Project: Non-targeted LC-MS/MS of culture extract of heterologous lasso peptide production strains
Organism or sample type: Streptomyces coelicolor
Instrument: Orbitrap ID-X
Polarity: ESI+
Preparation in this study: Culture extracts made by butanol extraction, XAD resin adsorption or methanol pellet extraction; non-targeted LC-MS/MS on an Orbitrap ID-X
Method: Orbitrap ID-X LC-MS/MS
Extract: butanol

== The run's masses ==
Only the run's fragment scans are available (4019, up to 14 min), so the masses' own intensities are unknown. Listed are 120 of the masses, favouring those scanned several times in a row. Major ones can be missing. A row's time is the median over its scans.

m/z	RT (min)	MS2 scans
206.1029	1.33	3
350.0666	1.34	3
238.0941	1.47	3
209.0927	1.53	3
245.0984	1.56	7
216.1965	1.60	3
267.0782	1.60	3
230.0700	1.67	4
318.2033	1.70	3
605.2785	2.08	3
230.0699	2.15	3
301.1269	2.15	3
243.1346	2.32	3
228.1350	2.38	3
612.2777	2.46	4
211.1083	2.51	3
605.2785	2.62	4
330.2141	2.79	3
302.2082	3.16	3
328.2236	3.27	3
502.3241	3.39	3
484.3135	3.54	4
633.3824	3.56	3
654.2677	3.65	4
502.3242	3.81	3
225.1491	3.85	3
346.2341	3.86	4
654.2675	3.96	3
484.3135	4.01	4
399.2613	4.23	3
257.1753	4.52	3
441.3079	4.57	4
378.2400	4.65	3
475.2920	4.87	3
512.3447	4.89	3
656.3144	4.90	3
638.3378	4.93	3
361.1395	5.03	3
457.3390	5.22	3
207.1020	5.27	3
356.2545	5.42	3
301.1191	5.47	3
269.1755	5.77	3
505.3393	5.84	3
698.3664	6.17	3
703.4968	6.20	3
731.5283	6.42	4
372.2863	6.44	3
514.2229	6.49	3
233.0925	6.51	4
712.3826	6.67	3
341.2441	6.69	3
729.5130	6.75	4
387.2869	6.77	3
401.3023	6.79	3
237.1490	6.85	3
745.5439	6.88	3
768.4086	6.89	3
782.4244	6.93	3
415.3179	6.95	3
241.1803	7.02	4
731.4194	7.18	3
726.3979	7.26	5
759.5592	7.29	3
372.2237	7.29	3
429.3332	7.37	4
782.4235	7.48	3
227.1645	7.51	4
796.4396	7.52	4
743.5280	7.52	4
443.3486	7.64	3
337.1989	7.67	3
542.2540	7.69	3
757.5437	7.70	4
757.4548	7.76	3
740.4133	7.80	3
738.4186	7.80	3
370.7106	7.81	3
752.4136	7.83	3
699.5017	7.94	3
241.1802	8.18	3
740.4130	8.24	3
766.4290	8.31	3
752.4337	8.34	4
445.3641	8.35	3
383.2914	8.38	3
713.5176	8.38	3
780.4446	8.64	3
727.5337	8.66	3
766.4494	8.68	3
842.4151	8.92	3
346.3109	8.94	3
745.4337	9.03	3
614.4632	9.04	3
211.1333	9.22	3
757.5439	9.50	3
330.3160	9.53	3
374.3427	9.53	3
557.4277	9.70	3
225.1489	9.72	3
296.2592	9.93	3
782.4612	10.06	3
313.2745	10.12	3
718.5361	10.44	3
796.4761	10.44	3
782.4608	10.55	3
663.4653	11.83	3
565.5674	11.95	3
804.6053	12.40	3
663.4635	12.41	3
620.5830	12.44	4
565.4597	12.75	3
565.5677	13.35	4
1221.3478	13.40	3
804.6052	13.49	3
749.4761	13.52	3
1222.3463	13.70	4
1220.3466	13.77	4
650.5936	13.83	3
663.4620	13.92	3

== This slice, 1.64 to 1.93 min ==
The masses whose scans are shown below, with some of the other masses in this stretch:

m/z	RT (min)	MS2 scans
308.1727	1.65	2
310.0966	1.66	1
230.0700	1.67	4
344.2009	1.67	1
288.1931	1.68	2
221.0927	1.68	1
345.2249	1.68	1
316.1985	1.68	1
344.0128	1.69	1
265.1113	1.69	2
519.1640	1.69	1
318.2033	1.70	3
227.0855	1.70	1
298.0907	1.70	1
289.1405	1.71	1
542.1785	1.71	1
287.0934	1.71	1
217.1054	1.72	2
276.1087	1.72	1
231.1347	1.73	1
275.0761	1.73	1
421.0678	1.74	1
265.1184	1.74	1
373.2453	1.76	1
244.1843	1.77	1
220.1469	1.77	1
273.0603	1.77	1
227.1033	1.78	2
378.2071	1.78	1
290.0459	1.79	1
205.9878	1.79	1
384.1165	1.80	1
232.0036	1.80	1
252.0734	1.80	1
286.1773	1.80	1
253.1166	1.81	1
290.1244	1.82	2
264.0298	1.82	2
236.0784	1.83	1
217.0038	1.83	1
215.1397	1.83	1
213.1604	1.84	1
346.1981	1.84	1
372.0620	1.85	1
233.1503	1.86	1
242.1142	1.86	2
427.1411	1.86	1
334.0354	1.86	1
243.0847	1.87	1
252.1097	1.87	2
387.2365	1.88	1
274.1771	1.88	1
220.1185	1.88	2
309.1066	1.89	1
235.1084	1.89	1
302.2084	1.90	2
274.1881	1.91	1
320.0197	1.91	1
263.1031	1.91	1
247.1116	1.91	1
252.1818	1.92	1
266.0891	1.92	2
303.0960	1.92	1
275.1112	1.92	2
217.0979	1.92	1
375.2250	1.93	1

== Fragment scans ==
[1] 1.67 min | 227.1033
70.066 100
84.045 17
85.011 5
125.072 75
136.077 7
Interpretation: Tentatively Cyclo(Pro-Glu), O=C(O)CCC1NC(=O)C2CCCN2C1=O or a related isomer (C10H14N2O4, [M+H]+). Likely class: Carboxylic acids and derivatives. A better scan would help confirm this.
Fragment ions: m/z 70.066 C4H8N+ | m/z 84.045 C4H6NO+ | m/z 125.072 C6H9N2O+ | m/z 136.077 C8H10NO+ loss of C2H5NO3

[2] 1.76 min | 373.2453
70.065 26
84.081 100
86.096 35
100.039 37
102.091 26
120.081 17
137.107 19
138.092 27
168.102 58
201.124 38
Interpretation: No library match. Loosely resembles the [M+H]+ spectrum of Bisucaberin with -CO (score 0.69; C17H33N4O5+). Formula candidates: C17H33N4O5+ 0.53. If right, neutral C17H32N4O5, [M+H]+. Under C17H33N4O5+: fragment formulas: 201.124 C9H17N2O3+, 168.102 C9H14NO2+, 138.092 C8H12NO+, 137.107 C8H13N2+, 120.081 C8H10N+, 102.091 C5H12NO+, 100.039 C4H6NO2+, 86.096 C5H12N+, 84.081 C5H10N+, 70.065 C4H8N+.

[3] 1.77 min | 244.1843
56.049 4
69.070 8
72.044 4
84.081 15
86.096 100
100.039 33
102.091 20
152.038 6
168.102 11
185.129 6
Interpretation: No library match. No formula scored well. Fragments with one fitting formula: 86.096 C5H12N+, 84.081 C5H10N+, 69.070 C5H9+. Often a marker: 86.096 (leucine or isoleucine immonium); isomers are possible.

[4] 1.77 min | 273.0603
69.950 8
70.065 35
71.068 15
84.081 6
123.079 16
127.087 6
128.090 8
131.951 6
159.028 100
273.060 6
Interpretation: Likely formula C10H10N4O4 ([M+Na]+, ion C10H10N4NaO4+).
Candidates for C10H10N4O4 [M+Na]+, with the chance of each: 0.09 O=c1[nH]cnc2c1ncn2C1OC(CO)C2OC21 | 0.03 O=c1[nH]cnc2c1ncn2C1OC(CO)=CC1O | 0.88 something else
Fragment ions: m/z 70.065 C4H8N+ | m/z 123.079 C6H9N3+• | m/z 159.028 C5H4N4NaO+ | m/z 273.060 C10H10N4NaO4+ precursor

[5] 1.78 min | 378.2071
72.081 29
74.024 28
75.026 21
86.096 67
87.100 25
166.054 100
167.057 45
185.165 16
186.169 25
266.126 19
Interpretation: Likely formula C16H31N3O5S ([M+H]+, ion C16H32N3O5S+). Likely class: Polypeptides.
Candidates for C16H31N3O5S [M+H]+, with the chance of each: 0.12 CC(C)CC(N)C(=O)NC(C(=O)NC(CCS(C)=O)C(=O)O)C(C)C (in silico) | 0.07 CCC(C)C(N)C(=O)NC(C(=O)NC(CCS(C)=O)C(=O)O)C(C)C (in silico) | 0.81 something else
Fragment ions: m/z 72.081 C4H10N+ | m/z 74.024 C2H4NO2+ | m/z 75.026 C3H7S+ | m/z 86.096 C5H12N+ | m/z 166.054 C5H12NO3S+ | m/z 185.165 C10H21N2O+

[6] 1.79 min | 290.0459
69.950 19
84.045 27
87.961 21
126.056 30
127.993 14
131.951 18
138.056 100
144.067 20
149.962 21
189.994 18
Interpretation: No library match. No formula scored well. Mass differences fit C6H10O5 to 127.993. Fragments with one fitting formula: 84.045 C4H6NO+. Often a marker: 84.045 (glutamate or glutamine fragment); isomers are possible.

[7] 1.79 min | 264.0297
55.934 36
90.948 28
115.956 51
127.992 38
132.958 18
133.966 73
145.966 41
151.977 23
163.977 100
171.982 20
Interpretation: Reads as inorganic or metal-containing ion.

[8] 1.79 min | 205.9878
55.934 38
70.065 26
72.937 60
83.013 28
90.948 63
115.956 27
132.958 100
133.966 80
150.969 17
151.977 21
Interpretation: Reads as inorganic or metal-containing ion.

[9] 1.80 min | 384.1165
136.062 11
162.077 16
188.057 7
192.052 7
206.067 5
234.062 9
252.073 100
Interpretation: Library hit: S-N6-succinyladenosine; C14H17N5O8; [M+H]+; O=C(O)CC(Nc1ncnc2c1ncn2C1OC(CO)C(O)C1O)C(=O)O.
Fragment ions: m/z 136.062 C5H6N5+ protonated adenine | m/z 162.077 C7H8N5+ | m/z 188.057 C8H6N5O+ | m/z 192.052 C7H6N5O2+ | m/z 206.067 C8H8N5O2+ | m/z 234.062 C9H8N5O3+ | m/z 252.073 C9H10N5O4+ (*n1cnc2c(NC(CC(=O)O)C(=O)O)ncnc21)

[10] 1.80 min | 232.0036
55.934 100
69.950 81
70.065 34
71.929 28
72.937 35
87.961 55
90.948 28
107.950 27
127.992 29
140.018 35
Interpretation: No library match. No formula scored well. Mass differences fit C6H10O5 to 69.950.

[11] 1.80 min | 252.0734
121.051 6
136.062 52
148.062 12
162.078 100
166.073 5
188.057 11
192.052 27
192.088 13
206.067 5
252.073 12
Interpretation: Ion formula C9H10N5O4+; adduct and structure open. Likely class: Carboxylic acids and derivatives.
Fragment ions: m/z 121.051 C5H5N4+ | m/z 136.062 C5H6N5+ | m/z 148.062 C6H6N5+ | m/z 162.078 C7H8N5+ loss of C2H2O4 | m/z 166.073 C6H8N5O+ loss of C3H2O3 | m/z 188.057 C8H6N5O+ loss of CH2O2 + H2O | m/z 192.052 C7H6N5O2+ loss of C2H4O2 | m/z 206.067 C8H8N5O2+ loss of CH2O2 | m/z 252.073 C9H10N5O4+ precursor

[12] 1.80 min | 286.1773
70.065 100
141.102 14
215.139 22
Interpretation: Tentatively Ala-Pro-Val, CC(N)C(=O)N1CCCC1C(=O)NC(C(=O)O)C(C)C or a related isomer (C13H23N3O4, [M+H]+). Likely class: Carboxylic acids and derivatives.
Fragment ions: m/z 70.065 C4H8N+ | m/z 141.102 C7H13N2O+ | m/z 215.139 C10H19N2O3+ loss of C3H5NO

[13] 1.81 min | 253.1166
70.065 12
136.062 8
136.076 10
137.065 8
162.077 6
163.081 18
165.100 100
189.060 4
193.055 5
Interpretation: Best ion formula, uncertain: C10H18N2NaO4+.
Fragment ions: m/z 70.065 C4H8N+ | m/z 136.076 C8H10NO+ | m/z 165.100 C7H14N2NaO+ loss of C3H4O3

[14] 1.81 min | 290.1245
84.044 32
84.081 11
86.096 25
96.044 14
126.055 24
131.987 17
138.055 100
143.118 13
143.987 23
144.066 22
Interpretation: Likely formula C12H19NO7 ([M+H]+, ion C12H20NO7+). Likely class: Organooxygen compounds.
Candidates for C12H19NO7 [M+H]+, with the chance of each: 0.05 C=C(C)C(=O)OC1OC(CO)C(O)C(O)C1NC(C)=O | 0.05 C=C(C)C(=O)OCC1OC(O)C(NC(C)=O)C(O)C1O | 0.90 something else
Fragment ions: m/z 84.044 C4H6NO+ | m/z 84.081 C5H10N+ | m/z 86.096 C5H12N+ | m/z 96.044 C5H6NO+ | m/z 126.055 C6H8NO2+ | m/z 138.055 C7H8NO2+ | m/z 144.066 C6H10NO3+

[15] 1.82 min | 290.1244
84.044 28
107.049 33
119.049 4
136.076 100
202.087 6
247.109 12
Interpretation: Best ion formula, uncertain: C12H20NO7+. A better scan would help confirm this.
Fragment ions: m/z 84.044 C4H6NO+ | m/z 107.049 C7H7O+ | m/z 119.049 C8H7O+ | m/z 136.076 C8H10NO+

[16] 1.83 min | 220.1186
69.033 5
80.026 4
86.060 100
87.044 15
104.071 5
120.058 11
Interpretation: Likely formula C9H17NO5 ([M+H]+, ion C9H18NO5+). Likely class: Carboxylic acids and derivatives.
Fragment ions: m/z 69.033 C4H5O+ | m/z 86.060 C4H8NO+ | m/z 87.044 C4H7O2+ | m/z 104.071 C4H10NO2+ | m/z 120.058 C8H8O+•

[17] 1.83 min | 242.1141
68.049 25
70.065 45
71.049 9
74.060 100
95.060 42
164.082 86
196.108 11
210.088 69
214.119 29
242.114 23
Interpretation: Likely formula C10H15N3O4 ([M+H]+, ion C10H16N3O4+). Likely class: Carboxylic acids and derivatives.
Candidates for C10H15N3O4 [M+H]+, with the chance of each: 0.08 COCC(NC(=O)C1CCCN1C#N)C(=O)O (in silico) | 0.04 2-imino-3-methylene-5-(carboxy-threoninyl)pyrrolidine, C=C1CC(C(=O)NC(C(=O)O)C(C)O)NC1=N | 0.88 something else
Fragment ions: m/z 68.049 C4H6N+ | m/z 70.065 C4H8N+ | m/z 71.049 C4H7O+ | m/z 74.060 C3H8NO+ | m/z 95.060 C5H7N2+ | m/z 164.082 C8H10N3O+ loss of C2H6O3 | m/z 196.108 C9H14N3O2+ loss of CH2O2 | m/z 210.088 C9H12N3O3+ loss of CH4O | m/z 214.119 C9H16N3O3+ loss of CO | m/z 242.114 C10H16N3O4+ precursor

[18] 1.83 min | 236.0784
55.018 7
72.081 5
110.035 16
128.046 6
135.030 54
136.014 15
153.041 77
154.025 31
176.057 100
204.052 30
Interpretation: Likely formula C9H9N5O3 ([M+H]+, ion C9H10N5O3+).
Fragment ions: m/z 55.018 C3H3O+ | m/z 110.035 C4H4N3O+ | m/z 128.046 C4H6N3O2+ | m/z 135.030 C5H3N4O+ | m/z 153.041 C5H5N4O2+ loss of C4H5NO | m/z 154.025 C5H4N3O3+ loss of C4H6N2 | m/z 176.057 C7H6N5O+ loss of C2H4O2 | m/z 204.052 C8H6N5O2+ loss of CH4O

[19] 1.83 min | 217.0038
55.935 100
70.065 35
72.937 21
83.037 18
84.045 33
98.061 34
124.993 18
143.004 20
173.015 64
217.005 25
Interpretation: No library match. No formula scored well. Mass differences fit CO2 to 173.015, C2H2O3 to 143.004.

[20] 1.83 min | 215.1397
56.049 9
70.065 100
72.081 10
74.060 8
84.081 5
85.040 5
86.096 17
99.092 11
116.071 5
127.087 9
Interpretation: Level 3: C10H18N2O3 | [M+H]+ | H-Pro-Val-OH or isomer | C(=O)(O)C(NC(=O)C1CCCN1)C(C)C.
Fragment ions: m/z 70.065 C4H8N+ | m/z 72.081 C4H10N+ | m/z 74.060 C3H8NO+ | m/z 84.081 C5H10N+ | m/z 86.096 C5H12N+ | m/z 116.071 C5H10NO2+ loss of C5H9NO

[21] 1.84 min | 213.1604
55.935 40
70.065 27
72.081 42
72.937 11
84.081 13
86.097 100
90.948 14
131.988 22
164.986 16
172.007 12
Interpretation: Best ion formula, uncertain: C11H21N2O2+. Likely class: Carboxylic acids and derivatives.
Fragment ions: m/z 70.065 C4H8N+ | m/z 72.081 C4H10N+ | m/z 84.081 C5H10N+ | m/z 86.097 C5H12N+

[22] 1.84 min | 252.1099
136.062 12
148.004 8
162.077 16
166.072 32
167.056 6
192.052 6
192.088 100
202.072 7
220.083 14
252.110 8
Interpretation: Likely formula C10H13N5O3 ([M+H]+, ion C10H14N5O3+).
Fragment ions: m/z 136.062 C5H6N5+ | m/z 162.077 C7H8N5+ loss of C3H6O3 | m/z 166.072 C6H8N5O+ loss of C4H6O2 | m/z 167.056 C6H7N4O2+ loss of C4H7NO | m/z 192.052 C7H6N5O2+ loss of C3H8O | m/z 192.088 C8H10N5O+ loss of C2H4O2 | m/z 202.072 C9H8N5O+ | m/z 220.083 C9H10N5O2+ loss of CH4O | m/z 252.110 C10H14N5O3+ precursor

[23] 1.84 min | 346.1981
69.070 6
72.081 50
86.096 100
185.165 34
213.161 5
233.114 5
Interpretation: Tentatively Leu-Asp-Val, CC(C)CC(N)C(=O)NC(CC(=O)O)C(=O)NC(C(=O)O)C(C)C or a related isomer (C15H27N3O6, [M+H]+). Likely class: Polypeptides.
Fragment ions: m/z 69.070 C5H9+ | m/z 72.081 C4H10N+ | m/z 86.096 C5H12N+ | m/z 185.165 C10H21N2O+ | m/z 213.161 C11H21N2O2+ | m/z 233.114 C9H17N2O5+

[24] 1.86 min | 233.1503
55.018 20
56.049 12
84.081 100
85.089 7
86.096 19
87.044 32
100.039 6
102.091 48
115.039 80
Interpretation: Likely formula C10H20N2O4 ([M+H]+, ion C10H21N2O4+). Likely class: Fatty Acyls.
Candidates for C10H20N2O4 [M+H]+, with the chance of each: 0.24 COC(=O)CCC(=O)N(O)CCCCCN (in silico) | 0.76 something else
Fragment ions: m/z 55.018 C3H3O+ | m/z 56.049 C3H6N+ | m/z 84.081 C5H10N+ | m/z 86.096 C5H12N+ | m/z 87.044 C4H7O2+ | m/z 100.039 C4H6NO2+ | m/z 102.091 C5H12NO+ | m/z 115.039 C5H7O3+

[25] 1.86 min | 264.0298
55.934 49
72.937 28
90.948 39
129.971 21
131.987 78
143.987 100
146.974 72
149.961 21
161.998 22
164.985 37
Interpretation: Reads as inorganic or metal-containing ion.

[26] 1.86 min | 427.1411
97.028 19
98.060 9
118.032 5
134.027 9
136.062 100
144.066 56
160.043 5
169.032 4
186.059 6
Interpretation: Likely formula C16H22N6O6S ([M+H]+, ion C16H23N6O6S+).
Candidates for C16H22N6O6S [M+H]+, with the chance of each: 0.21 CC(=O)NC(CCSCC1OC(n2cnc3c(N)ncnc32)C(O)C1O)C(=O)O (in silico) | 0.79 something else
Fragment ions: m/z 97.028 C5H5O2+ | m/z 98.060 C5H8NO+ | m/z 118.032 C4H8NOS+ | m/z 134.027 C4H8NO2S+ | m/z 136.062 C5H6N5+ | m/z 144.066 C6H10NO3+ | m/z 160.043 C6H10NO2S+ | m/z 169.032 C8H9O2S+ | m/z 186.059 C8H12NO2S+

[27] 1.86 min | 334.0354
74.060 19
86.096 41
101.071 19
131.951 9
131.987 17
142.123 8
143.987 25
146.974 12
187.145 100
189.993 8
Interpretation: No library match. No formula scored well. Fragments with one fitting formula: 101.071 C4H9N2O+, 86.096 C5H12N+, 74.060 C3H8NO+. Often a marker: 86.096 (leucine or isoleucine immonium); isomers are possible.

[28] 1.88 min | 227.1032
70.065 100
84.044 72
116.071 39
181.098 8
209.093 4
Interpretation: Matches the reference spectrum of PyroGlu-Pro. Formula C10H14N2O4, ion [M+H]+, structure O=C1CCC(C(=O)N2CCCC2C(=O)O)N1.
Fragment ions: m/z 70.065 C4H8N+ pyrrolinium (proline/pyrrolidine immonium) | m/z 84.044 C4H6NO+ (*C1CCC(=O)N1) | m/z 116.071 C5H10NO2+ | m/z 181.098 C9H13N2O2+ loss of CH2O2 | m/z 209.093 C10H13N2O3+ loss of H2O

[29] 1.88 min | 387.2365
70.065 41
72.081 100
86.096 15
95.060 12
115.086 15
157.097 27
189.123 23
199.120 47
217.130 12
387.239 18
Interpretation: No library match. No formula scored well. Fragments with one fitting formula: 157.097 C7H13N2O2+, 115.086 C5H11N2O+, 95.060 C5H7N2+, 86.096 C5H12N+, 72.081 C4H10N+, 70.065 C4H8N+. Often a marker: 86.096 (leucine or isoleucine immonium), 70.065 (proline immonium); isomers are possible.

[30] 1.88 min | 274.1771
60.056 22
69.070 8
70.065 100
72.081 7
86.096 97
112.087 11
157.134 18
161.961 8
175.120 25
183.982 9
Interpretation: Best ion formula, uncertain: C12H24N3O4+. Another ion of the same compound would help confirm this.
Fragment ions: m/z 69.070 C5H9+ | m/z 70.065 C4H8N+ | m/z 72.081 C4H10N+ | m/z 86.096 C5H12N+ | m/z 112.087 C5H10N3+ | m/z 157.134 C8H17N2O+

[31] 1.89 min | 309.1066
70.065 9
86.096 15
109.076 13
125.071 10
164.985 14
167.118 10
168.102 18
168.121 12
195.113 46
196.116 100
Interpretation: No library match. No formula scored well. Fragments with one fitting formula: 167.118 C9H15N2O+, 125.071 C6H9N2O+, 109.076 C6H9N2+, 86.096 C5H12N+, 70.065 C4H8N+.

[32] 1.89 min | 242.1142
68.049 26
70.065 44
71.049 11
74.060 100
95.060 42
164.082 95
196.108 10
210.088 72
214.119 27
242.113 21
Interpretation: Likely formula C10H15N3O4 ([M+H]+, ion C10H16N3O4+). Likely class: Carboxylic acids and derivatives.
Candidates for C10H15N3O4 [M+H]+, with the chance of each: 0.08 COCC(NC(=O)C1CCCN1C#N)C(=O)O (in silico) | 0.04 2-imino-3-methylene-5-(carboxy-threoninyl)pyrrolidine, C=C1CC(C(=O)NC(C(=O)O)C(C)O)NC1=N | 0.88 something else
Fragment ions: m/z 68.049 C4H6N+ | m/z 70.065 C4H8N+ | m/z 71.049 C4H7O+ | m/z 74.060 C3H8NO+ | m/z 95.060 C5H7N2+ | m/z 164.082 C8H10N3O+ loss of C2H6O3 | m/z 196.108 C9H14N3O2+ loss of CH2O2 | m/z 210.088 C9H12N3O3+ loss of CH4O | m/z 214.119 C9H16N3O3+ loss of CO | m/z 242.113 C10H16N3O4+ precursor

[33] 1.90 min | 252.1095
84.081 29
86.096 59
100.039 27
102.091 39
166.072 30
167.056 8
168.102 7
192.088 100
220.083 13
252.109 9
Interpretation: Best ion formula, uncertain: C10H14N5O3+.
Fragment ions: m/z 84.081 C5H10N+ | m/z 100.039 C4H6NO2+ | m/z 166.072 C6H8N5O+ loss of C4H6O2 | m/z 167.056 C6H7N4O2+ loss of C4H7NO | m/z 192.088 C8H10N5O+ loss of C2H4O2 | m/z 220.083 C9H10N5O2+ loss of CH4O | m/z 252.109 C10H14N5O3+ precursor

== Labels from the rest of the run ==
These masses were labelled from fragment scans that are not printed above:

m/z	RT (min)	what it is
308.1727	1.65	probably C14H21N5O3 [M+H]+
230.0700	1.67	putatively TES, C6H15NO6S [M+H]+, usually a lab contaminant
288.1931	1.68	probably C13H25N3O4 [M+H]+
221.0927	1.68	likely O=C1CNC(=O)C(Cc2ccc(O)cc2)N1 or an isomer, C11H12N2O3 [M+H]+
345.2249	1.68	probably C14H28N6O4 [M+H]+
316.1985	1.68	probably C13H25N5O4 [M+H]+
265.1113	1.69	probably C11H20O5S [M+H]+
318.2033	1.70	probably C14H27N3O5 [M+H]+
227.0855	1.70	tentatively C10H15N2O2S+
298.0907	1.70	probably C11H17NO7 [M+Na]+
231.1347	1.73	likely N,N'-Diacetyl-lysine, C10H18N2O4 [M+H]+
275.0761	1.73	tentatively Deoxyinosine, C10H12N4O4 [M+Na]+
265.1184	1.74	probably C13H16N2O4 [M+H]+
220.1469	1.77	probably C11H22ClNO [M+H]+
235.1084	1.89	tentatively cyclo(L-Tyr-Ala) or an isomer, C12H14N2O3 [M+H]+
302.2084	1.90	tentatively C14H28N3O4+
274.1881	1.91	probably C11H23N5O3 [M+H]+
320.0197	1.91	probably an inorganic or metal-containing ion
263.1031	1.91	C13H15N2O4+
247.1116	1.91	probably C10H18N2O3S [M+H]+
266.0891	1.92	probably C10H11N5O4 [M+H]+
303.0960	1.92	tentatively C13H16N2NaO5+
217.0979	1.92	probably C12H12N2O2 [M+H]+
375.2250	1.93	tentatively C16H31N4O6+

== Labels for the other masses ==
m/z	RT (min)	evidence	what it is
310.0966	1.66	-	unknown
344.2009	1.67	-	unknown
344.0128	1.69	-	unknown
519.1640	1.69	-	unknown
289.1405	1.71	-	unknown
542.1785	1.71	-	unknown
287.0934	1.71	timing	probably [M+Na]+ of the molecule that gives 265.1113 (C11H20O5S)
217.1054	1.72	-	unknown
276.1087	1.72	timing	probably [M+H]+ of the molecule that gives 298.0907 (C11H17NO7)
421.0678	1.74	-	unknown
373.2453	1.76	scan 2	unknown
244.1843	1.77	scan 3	unknown
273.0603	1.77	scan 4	probably C10H10N4O4 [M+Na]+
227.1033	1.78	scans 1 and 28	putatively PyroGlu-Pro, C10H14N2O4 [M+H]+
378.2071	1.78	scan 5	probably C16H31N3O5S [M+H]+
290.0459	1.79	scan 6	unknown
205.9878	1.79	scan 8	probably an inorganic or metal-containing ion
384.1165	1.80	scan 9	putatively S-N6-succinyladenosine, C14H17N5O8 [M+H]+
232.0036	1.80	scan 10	unknown
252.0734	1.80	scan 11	C9H10N5O4+
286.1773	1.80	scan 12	tentatively Ala-Pro-Val or an isomer, C13H23N3O4 [M+H]+
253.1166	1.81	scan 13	tentatively C10H18N2NaO4+
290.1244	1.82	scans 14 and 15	probably C12H19NO7 [M+H]+
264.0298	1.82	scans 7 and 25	probably an inorganic or metal-containing ion
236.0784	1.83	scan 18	probably C9H9N5O3 [M+H]+
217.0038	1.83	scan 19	unknown
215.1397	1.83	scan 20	tentatively H-Pro-Val-OH or an isomer, C10H18N2O3 [M+H]+
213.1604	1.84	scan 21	tentatively C11H21N2O2+
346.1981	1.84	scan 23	tentatively Leu-Asp-Val or an isomer, C15H27N3O6 [M+H]+
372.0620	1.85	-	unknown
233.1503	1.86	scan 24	probably C10H20N2O4 [M+H]+
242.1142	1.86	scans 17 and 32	probably C10H15N3O4 [M+H]+
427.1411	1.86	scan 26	probably C16H22N6O6S [M+H]+
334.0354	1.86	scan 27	unknown
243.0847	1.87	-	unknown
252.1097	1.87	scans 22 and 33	probably C10H13N5O3 [M+H]+
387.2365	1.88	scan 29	unknown
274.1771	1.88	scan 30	tentatively C12H24N3O4+
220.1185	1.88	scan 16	probably C9H17NO5 [M+H]+
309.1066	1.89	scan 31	unknown
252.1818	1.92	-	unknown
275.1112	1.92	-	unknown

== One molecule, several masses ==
- At 1.69 min, 2 masses probably come from one molecule, C11H20O5S: 265.1113 [M+H]+ and 287.0934 [M+Na]+.
- At 1.70 min, 2 masses probably come from one molecule, C11H17NO7: 298.0907 [M+Na]+ and 276.1087 [M+H]+.